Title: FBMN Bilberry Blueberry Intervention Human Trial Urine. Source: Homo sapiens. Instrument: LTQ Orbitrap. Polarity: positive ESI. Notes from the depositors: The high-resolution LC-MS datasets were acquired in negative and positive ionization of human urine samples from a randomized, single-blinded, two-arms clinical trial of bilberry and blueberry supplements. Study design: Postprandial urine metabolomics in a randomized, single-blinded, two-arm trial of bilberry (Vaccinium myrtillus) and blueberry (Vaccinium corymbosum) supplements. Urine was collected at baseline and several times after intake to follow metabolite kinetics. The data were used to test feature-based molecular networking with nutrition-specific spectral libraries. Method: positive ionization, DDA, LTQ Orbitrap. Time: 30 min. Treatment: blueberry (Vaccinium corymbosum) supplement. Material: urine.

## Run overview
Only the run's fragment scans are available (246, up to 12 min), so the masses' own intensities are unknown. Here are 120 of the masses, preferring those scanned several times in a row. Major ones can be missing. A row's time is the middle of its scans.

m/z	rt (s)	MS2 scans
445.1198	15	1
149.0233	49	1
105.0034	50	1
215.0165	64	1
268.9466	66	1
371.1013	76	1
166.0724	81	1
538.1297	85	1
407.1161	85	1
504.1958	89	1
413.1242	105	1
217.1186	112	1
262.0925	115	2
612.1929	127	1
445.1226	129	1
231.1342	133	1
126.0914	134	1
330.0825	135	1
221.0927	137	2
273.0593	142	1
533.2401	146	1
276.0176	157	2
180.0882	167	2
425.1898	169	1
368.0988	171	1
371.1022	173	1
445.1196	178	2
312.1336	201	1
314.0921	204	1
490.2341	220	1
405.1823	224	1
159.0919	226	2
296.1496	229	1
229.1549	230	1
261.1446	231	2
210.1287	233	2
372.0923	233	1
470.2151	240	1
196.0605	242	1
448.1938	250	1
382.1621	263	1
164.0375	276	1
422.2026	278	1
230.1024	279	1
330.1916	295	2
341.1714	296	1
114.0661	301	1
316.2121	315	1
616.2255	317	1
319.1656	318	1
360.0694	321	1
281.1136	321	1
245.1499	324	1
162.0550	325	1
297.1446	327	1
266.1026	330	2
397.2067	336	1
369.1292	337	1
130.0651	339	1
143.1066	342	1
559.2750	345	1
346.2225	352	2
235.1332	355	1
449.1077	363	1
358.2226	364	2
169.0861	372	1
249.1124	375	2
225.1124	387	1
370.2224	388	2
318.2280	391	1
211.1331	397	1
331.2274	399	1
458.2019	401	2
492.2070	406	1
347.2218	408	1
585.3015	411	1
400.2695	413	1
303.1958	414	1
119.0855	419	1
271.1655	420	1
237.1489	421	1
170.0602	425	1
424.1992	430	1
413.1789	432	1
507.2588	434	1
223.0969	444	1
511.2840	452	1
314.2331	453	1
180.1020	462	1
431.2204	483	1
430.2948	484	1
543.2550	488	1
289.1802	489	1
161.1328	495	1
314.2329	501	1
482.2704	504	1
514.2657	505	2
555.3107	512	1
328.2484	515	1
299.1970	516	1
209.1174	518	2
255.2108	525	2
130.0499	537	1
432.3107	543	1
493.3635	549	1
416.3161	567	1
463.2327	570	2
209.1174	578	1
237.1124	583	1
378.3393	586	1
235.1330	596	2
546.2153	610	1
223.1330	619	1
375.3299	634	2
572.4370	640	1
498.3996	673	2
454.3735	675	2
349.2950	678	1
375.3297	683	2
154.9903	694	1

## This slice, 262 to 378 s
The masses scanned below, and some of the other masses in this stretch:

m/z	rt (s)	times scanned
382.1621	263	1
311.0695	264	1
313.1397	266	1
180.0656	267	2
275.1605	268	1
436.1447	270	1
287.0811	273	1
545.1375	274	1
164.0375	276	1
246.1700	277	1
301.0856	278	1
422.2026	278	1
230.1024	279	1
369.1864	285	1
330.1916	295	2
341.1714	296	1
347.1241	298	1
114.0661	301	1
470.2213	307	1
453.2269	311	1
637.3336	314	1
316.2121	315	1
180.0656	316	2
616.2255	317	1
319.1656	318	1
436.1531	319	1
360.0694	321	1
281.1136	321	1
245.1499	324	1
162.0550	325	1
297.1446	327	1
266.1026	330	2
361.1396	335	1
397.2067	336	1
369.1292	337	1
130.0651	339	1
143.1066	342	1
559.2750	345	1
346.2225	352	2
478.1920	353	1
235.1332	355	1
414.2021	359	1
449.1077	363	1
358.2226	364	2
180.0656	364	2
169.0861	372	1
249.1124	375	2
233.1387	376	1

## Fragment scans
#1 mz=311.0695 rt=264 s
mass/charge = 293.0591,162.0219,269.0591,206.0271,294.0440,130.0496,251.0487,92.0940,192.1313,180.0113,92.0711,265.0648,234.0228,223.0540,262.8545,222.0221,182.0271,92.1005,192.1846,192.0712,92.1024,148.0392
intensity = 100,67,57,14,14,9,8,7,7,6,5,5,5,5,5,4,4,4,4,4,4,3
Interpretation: C13H15N2O5S+; most likely C13H14N2O5S as [M+H]+. No structure assigned. Confidence 0.91. Class: Carboxylic acids and derivatives.
Peak formulas, by exact mass:
- 92.0711: C3H10NO2+
- 130.0496: C5H8NO3+ (loss of C8H7NO2S)
- 162.0219: C5H8NO3S+ (loss of C8H7NO2)
- 180.0113: C8H6NO2S+ (loss of C5H9NO3)
- 206.0271: C10H8NO2S+ (loss of C3H7NO3)
- 222.0221: C10H8NO3S+ (loss of C3H7NO2)
- 223.0540: C10H11N2O2S+ (loss of C3H4O3)
- 251.0487: C11H11N2O3S+ (loss of C2H4O2)
- 269.0591: C11H13N2O4S+ (loss of C2H2O)
- 293.0591: C13H13N2O4S+ (loss of H2O)

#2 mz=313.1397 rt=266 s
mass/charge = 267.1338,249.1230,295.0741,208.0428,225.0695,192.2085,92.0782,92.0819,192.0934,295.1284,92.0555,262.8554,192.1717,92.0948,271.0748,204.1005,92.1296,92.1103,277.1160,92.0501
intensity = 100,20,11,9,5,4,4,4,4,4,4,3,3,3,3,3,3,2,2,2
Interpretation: Tentative composition C14H21N2O6+. This spectrum alone may not be enough to confirm it. Confidence 0.60.
Peak formulas, by exact mass:
- 249.1230: C13H17N2O3+ (loss of CH2O2 + H2O)
- 267.1338: C13H19N2O4+ (loss of CH2O2)

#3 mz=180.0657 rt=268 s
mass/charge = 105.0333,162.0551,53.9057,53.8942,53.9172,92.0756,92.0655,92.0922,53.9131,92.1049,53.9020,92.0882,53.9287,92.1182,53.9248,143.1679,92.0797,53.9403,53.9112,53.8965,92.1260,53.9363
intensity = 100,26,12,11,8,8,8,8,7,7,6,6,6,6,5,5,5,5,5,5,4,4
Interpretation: Tentatively Hippuric acid, O=C(O)CNC(=O)c1ccccc1 or a related isomer (C9H9NO3, [M+H]+). Confidence 0.69.
Peak formulas, by exact mass:
- 105.0333: C7H5O+ (loss of C2H5NO2)
- 162.0551: C9H8NO2+ (loss of H2O)
Structure candidates for C9H9NO3 [M+H]+, most likely first:
- Hippuric acid, O=C(O)CNC(=O)c1ccccc1 (30%)
- other (70%)

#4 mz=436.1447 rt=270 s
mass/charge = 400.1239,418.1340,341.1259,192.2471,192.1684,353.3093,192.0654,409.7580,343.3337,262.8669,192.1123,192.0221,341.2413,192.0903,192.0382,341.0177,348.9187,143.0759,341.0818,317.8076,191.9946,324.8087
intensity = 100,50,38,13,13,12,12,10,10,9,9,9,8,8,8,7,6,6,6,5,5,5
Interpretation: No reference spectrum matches. No formula scored well. Losses from the precursor: H2O to 418.1340, 2 H2O to 400.1239.

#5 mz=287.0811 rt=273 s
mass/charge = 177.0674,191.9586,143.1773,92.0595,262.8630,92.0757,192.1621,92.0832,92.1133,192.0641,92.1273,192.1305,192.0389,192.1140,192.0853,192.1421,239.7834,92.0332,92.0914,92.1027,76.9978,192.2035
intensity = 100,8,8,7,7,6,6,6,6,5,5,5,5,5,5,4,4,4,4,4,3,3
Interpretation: Tentative composition C9H21O6P2+. A better scan would help confirm this. Confidence 0.66.
Peak formulas, by exact mass:
- 177.0674: C7H14O3P+ (loss of C2H7O3P)
Structure candidates for C9H20O6P2 [M+H]+, most likely first:
- CCC1(COP(C)(=O)OC)COP(C)(=O)OC1 (24%)
- other (76%)

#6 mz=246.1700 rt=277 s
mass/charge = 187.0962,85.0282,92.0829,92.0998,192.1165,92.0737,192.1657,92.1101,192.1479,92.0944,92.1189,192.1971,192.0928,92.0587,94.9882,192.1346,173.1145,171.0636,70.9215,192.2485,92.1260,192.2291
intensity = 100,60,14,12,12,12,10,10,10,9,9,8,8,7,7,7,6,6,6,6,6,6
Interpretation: Composition C12H24NO4+; not identified further. Confidence 0.93.
Peak formulas, by exact mass:
- 85.0282: C4H5O2+ (loss of C8H19NO2)
- 187.0962: C9H15O4+ (loss of C3H9N)

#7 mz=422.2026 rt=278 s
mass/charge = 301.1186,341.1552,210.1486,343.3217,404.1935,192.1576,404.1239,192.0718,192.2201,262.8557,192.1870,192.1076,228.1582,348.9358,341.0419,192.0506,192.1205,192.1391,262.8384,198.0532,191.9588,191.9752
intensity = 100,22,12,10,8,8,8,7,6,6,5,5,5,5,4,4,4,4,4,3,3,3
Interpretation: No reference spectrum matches. No formula scored well.

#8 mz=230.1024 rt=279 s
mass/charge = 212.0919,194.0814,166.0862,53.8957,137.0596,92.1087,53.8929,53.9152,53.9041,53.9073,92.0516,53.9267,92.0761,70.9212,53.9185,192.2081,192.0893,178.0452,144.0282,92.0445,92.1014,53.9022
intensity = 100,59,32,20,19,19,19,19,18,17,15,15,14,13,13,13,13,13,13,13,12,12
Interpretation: Tentative composition C10H16NO5+. Much of the strong signal is not assigned to this ion.

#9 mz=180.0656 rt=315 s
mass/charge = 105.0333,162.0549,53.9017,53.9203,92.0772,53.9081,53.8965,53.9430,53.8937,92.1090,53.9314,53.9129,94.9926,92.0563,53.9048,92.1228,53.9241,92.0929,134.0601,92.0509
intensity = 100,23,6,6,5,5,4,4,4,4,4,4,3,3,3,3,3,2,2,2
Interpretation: [M+H]+ of C9H9NO3; best candidate, uncertain: Hippuric acid, O=C(O)CNC(=O)c1ccccc1. A better scan would help confirm this. Confidence 0.59.
Peak formulas, by exact mass:
- 105.0333: C7H5O+ (loss of C2H5NO2)
- 162.0549: C9H8NO2+ (loss of H2O)
Structure candidates for C9H9NO3 [M+H]+, most likely first:
- Hippuric acid, O=C(O)CNC(=O)c1ccccc1 (59%)
- other (41%)

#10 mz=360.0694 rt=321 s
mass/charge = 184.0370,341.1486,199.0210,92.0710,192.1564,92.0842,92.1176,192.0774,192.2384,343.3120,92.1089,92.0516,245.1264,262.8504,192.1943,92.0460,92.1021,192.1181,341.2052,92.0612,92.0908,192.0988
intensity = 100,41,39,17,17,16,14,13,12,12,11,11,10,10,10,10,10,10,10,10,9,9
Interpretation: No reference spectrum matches. No formula scored well. Losses from the precursor: C6H8O6 to 184.0370.

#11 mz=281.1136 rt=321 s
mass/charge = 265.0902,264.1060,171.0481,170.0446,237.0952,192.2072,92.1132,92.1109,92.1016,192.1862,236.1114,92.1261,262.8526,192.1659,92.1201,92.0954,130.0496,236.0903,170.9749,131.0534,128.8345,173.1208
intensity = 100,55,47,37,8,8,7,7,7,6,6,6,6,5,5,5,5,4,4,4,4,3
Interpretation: Tentative composition C13H17N2O5+. A better scan would help confirm this. Much of the strong signal is not assigned to this ion.

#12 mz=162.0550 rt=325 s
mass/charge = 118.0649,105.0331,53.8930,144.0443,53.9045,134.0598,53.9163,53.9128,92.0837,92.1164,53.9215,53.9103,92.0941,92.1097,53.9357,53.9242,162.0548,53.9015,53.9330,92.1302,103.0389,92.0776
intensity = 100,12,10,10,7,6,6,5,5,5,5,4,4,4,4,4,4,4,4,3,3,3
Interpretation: C9H8NO2+; most likely C9H7NO2 as [M+H]+. No structure assigned. Confidence 0.91.
Peak formulas, by exact mass:
- 105.0331: C7H5O+ (loss of C2H3NO)
- 118.0649: C8H8N+ (loss of CO2)
- 134.0598: C8H8NO+ (loss of CO)
- 144.0443: C9H6NO+ (loss of H2O)
- 162.0548: C9H8NO2+ (precursor)

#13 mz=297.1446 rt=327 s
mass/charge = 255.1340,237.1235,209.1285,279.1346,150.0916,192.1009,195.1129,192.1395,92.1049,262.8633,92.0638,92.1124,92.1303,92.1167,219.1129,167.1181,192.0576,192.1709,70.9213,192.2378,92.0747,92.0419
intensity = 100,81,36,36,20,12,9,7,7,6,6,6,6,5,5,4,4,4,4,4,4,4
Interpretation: C14H21N2O5+; most likely C14H20N2O5 as [M+H]+. No structure assigned. Confidence 0.95.
Peak formulas, by exact mass:
- 150.0916: C9H12NO+ (loss of C5H9NO4)
- 167.1181: C9H15N2O+ (loss of C5H6O4)
- 192.1009: C11H14NO2+ (loss of C3H7NO3)
- 195.1129: C10H15N2O2+ (loss of C4H6O3)
- 209.1285: C11H17N2O2+ (loss of C3H4O3)
- 219.1129: C12H15N2O2+ (loss of C2H6O3)
- 237.1235: C12H17N2O3+ (loss of C2H4O2)
- 255.1340: C12H19N2O4+ (loss of C2H2O)

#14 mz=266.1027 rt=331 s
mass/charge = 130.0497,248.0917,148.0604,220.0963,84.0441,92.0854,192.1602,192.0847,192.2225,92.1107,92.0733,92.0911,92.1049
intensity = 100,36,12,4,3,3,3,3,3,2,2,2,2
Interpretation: [M+H]+ of C13H15NO5; best candidate, uncertain: N-Phenylacetylglutamic acid, O=C(O)CCC(NC(=O)Cc1ccccc1)C(=O)O. Confidence 0.50.
Peak formulas, by exact mass:
- 130.0497: C5H8NO3+ (loss of C8H8O2)
- 148.0604: C5H10NO4+ (loss of C8H6O)
- 220.0963: C12H14NO3+ (loss of CH2O2)
- 248.0917: C13H14NO4+ (loss of H2O)
Structure candidates for C13H15NO5 [M+H]+, most likely first:
- N-Phenylacetylglutamic acid, O=C(O)CCC(NC(=O)Cc1ccccc1)C(=O)O (50%)
- other (50%)

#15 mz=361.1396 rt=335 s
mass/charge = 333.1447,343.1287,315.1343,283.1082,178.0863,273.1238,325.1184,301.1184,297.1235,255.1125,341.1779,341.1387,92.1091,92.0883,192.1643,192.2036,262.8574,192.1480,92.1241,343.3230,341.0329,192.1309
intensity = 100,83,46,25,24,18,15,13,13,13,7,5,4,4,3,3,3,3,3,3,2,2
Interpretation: C18H21N2O6+; most likely C18H20N2O6 as [M+H]+. No structure assigned. Confidence 0.91.
Peak formulas, by exact mass:
- 178.0863: C10H12NO2+ (loss of C8H9NO4)
- 255.1125: C15H15N2O2+ (loss of C3H6O4)
- 297.1235: C17H17N2O3+ (loss of CH2O2 + H2O)
- 301.1184: C16H17N2O4+ (loss of C2H4O2)
- 315.1343: C17H19N2O4+ (loss of CH2O2)
- 325.1184: C18H17N2O4+ (loss of 2 H2O)
- 333.1447: C17H21N2O5+ (loss of CO)
- 343.1287: C18H19N2O5+ (loss of H2O)

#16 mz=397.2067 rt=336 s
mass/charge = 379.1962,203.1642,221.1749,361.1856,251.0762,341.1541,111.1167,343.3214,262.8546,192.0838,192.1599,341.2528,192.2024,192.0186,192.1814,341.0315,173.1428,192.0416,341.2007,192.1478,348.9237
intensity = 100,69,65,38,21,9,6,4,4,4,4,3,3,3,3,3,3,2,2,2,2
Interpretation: C17H33O10+; most likely C17H32O10 as [M+H]+. No structure assigned. Confidence 0.84.
Peak formulas, by exact mass:
- 111.1167: C8H15+
- 203.1642: C11H23O3+ (loss of C6H10O7)
- 221.1749: C11H25O4+ (loss of C6H8O6)
- 251.0762: C9H15O8+ (loss of C8H18O2)
- 361.1856: C17H29O8+ (loss of 2 H2O)
- 379.1962: C17H31O9+ (loss of H2O)

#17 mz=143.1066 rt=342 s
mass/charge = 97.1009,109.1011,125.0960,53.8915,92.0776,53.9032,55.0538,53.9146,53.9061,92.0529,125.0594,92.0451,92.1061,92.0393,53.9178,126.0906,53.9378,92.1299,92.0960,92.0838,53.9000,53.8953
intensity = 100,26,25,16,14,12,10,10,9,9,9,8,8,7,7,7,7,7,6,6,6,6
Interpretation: Composition C8H15O2+; not identified further. Confidence 1.00.
Peak formulas, by exact mass:
- 55.0538: C4H7+ (loss of C4H8O2)
- 97.1009: C7H13+ (loss of CH2O2)
- 125.0960: C8H13O+ (loss of H2O)
Structure candidates for C8H14O2 [M+H]+, most likely first:
- CCCC1CCCC(=O)O1 (9%)
- other (91%)

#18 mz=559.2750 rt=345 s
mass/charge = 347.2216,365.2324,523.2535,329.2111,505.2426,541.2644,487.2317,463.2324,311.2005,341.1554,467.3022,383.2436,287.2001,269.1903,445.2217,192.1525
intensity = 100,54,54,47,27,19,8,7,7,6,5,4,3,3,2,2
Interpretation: Composition C27H43O12+; not identified further. Confidence 0.99. Class: Steroids and steroid derivatives.
Peak formulas, by exact mass:
- 329.2111: C21H29O3+
- 347.2216: C21H31O4+
- 365.2324: C21H33O5+ (loss of C6H10O7)
- 463.2324: C25H35O8+
- 487.2317: C27H35O8+
- 505.2426: C27H37O9+ (loss of 3 H2O)
- 523.2535: C27H39O10+ (loss of 2 H2O)
- 541.2644: C27H41O11+ (loss of H2O)

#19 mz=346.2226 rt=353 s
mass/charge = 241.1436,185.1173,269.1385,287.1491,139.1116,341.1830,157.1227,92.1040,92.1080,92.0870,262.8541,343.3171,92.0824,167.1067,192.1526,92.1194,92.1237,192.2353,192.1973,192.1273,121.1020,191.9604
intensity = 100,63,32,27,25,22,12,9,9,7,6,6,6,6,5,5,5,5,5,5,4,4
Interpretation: Composition C17H32NO6+; not identified further. A better scan would help confirm this. Confidence 0.94.
Peak formulas, by exact mass:
- 139.1116: C9H15O+
- 157.1227: C9H17O2+ (loss of C8H15NO4)
- 167.1067: C10H15O2+ (loss of C7H17NO4)
- 185.1173: C10H17O3+ (loss of C7H15NO3)
- 241.1436: C13H21O4+ (loss of C4H11NO2)
- 269.1385: C14H21O5+
- 287.1491: C14H23O6+ (loss of C3H9N)

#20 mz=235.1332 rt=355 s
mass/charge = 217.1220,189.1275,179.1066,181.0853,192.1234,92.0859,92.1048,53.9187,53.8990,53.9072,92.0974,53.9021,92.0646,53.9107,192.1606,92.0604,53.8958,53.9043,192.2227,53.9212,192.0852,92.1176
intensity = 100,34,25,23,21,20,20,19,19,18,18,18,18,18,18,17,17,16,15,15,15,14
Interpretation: Tentative composition C14H19O3+. Much of the strong signal is not assigned to this ion.

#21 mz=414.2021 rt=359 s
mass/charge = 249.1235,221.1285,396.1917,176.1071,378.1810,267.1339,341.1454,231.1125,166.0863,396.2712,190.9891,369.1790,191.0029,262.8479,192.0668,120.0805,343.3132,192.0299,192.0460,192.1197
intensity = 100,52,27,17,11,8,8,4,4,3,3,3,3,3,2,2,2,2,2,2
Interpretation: Tentatively Phe-Thr-Phe, CC(O)C(NC(=O)C(N)Cc1ccccc1)C(=O)NC(Cc1ccccc1)C(=O)O or a related isomer (C22H27N3O5, [M+H]+). Confidence 0.51.
Peak formulas, by exact mass:
- 176.1071: C11H14NO+
- 221.1285: C12H17N2O2+ (loss of C10H11NO3)
- 231.1125: C13H15N2O2+ (loss of C9H13NO3)
- 249.1235: C13H17N2O3+ (loss of C9H11NO2)
- 267.1339: C13H19N2O4+ (loss of C9H9NO)
- 378.1810: C22H24N3O3+ (loss of 2 H2O)
- 396.1917: C22H26N3O4+ (loss of H2O)
Structure candidates for C22H27N3O5 [M+H]+, most likely first:
- Phe-Thr-Phe, CC(O)C(NC(=O)C(N)Cc1ccccc1)C(=O)NC(Cc1ccccc1)C(=O)O (19%)
- Thr-Phe-Phe, CC(O)C(N)C(=O)NC(Cc1ccccc1)C(=O)NC(Cc1ccccc1)C(=O)O (4%)
- other (77%)

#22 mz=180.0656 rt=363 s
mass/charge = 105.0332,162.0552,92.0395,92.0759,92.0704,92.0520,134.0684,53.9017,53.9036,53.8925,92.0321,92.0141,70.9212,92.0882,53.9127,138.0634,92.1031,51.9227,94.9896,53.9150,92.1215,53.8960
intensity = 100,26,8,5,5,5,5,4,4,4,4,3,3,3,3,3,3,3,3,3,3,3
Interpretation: Tentatively Hippuric acid, O=C(O)CNC(=O)c1ccccc1 or a related isomer (C9H9NO3, [M+H]+). A better scan would help confirm this. Confidence 0.51.
Peak formulas, by exact mass:
- 105.0332: C7H5O+ (loss of C2H5NO2)
- 162.0552: C9H8NO2+ (loss of H2O)
Structure candidates for C9H9NO3 [M+H]+, most likely first:
- Hippuric acid, O=C(O)CNC(=O)c1ccccc1 (10%)
- other (90%)

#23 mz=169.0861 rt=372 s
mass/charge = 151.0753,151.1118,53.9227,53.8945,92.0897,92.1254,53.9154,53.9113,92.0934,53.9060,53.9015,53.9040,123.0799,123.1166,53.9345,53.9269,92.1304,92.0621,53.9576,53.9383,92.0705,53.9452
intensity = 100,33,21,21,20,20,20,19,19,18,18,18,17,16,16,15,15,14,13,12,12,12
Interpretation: Composition C9H13O3+; not identified further. Much of the strong signal is not assigned to this ion.

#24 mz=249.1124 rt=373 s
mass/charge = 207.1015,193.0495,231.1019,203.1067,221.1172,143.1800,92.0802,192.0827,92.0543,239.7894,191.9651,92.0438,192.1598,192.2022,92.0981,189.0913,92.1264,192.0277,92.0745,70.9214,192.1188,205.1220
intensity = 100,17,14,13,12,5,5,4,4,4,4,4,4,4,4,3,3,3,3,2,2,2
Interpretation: Composition C14H17O4+; not identified further. Confidence 0.99.
Peak formulas, by exact mass:
- 193.0495: C10H9O4+ (loss of C4H8)
- 203.1067: C13H15O2+ (loss of CH2O2)
- 207.1015: C12H15O3+ (loss of C2H2O)
- 221.1172: C13H17O3+ (loss of CO)
- 231.1019: C14H15O3+ (loss of H2O)

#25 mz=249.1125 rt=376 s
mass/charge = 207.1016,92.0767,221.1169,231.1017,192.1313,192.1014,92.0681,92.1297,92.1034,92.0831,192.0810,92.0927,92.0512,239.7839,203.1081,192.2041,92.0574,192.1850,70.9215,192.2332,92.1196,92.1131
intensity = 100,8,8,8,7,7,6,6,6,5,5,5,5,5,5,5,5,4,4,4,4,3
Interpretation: Composition C14H17O4+; not identified further. A better scan would help confirm this. Confidence 0.96.
Peak formulas, by exact mass:
- 207.1016: C12H15O3+ (loss of C2H2O)
- 221.1169: C13H17O3+ (loss of CO)
- 231.1017: C14H15O3+ (loss of H2O)

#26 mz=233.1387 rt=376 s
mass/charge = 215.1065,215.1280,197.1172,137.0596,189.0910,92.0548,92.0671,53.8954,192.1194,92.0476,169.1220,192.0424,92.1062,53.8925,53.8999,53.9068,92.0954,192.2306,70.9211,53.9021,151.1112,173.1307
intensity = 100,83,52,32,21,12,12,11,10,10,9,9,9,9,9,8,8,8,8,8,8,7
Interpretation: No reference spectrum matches. No formula scored well. Losses from the precursor: H2O to 215.1280, 2 H2O to 197.1172.

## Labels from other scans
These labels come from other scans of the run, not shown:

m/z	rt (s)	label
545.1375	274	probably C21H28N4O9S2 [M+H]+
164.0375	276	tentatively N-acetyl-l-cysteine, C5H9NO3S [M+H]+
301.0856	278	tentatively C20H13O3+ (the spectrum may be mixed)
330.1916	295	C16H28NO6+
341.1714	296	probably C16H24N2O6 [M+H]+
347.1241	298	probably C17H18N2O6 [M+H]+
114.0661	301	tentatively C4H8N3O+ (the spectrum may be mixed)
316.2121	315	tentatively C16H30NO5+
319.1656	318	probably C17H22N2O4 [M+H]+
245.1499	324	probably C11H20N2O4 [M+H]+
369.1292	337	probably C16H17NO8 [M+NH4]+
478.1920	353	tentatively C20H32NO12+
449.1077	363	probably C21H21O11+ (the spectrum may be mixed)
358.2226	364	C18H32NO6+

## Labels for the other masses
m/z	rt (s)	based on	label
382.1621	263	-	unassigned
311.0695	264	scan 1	probably C13H14N2O5S [M+H]+
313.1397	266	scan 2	tentatively C14H21N2O6+
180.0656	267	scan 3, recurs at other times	tentatively Hippuric acid or an isomer, C9H9NO3 [M+H]+ (perhaps background, or a peak's tail)
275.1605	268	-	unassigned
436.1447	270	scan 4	unassigned
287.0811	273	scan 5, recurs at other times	tentatively C9H21O6P2+ (perhaps background, or a peak's tail)
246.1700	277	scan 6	C12H24NO4+
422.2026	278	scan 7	unassigned
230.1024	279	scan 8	tentatively C10H16NO5+ (the spectrum may be mixed)
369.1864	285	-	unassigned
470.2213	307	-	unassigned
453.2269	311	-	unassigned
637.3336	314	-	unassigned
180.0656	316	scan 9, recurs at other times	tentatively Hippuric acid, C9H9NO3 [M+H]+ (perhaps background, or a peak's tail)
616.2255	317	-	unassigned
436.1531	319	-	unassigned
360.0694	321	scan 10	unassigned
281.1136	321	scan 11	tentatively C13H17N2O5+ (the spectrum may be mixed)
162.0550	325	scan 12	probably C9H7NO2 [M+H]+
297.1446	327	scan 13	probably C14H20N2O5 [M+H]+
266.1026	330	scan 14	tentatively N-Phenylacetylglutamic acid, C13H15NO5 [M+H]+
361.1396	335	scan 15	probably C18H20N2O6 [M+H]+
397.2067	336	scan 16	probably C17H32O10 [M+H]+
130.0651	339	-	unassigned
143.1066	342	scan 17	C8H15O2+
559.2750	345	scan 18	C27H43O12+
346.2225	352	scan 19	probably C17H32NO6+
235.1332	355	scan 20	tentatively C14H19O3+ (the spectrum may be mixed)
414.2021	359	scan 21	tentatively Phe-Thr-Phe or an isomer, C22H27N3O5 [M+H]+
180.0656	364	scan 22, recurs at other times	tentatively Hippuric acid or an isomer, C9H9NO3 [M+H]+ (perhaps background, or a peak's tail)
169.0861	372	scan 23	probably C9H13O3+ (the spectrum may be mixed)
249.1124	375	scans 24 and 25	C14H17O4+
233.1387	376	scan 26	unassigned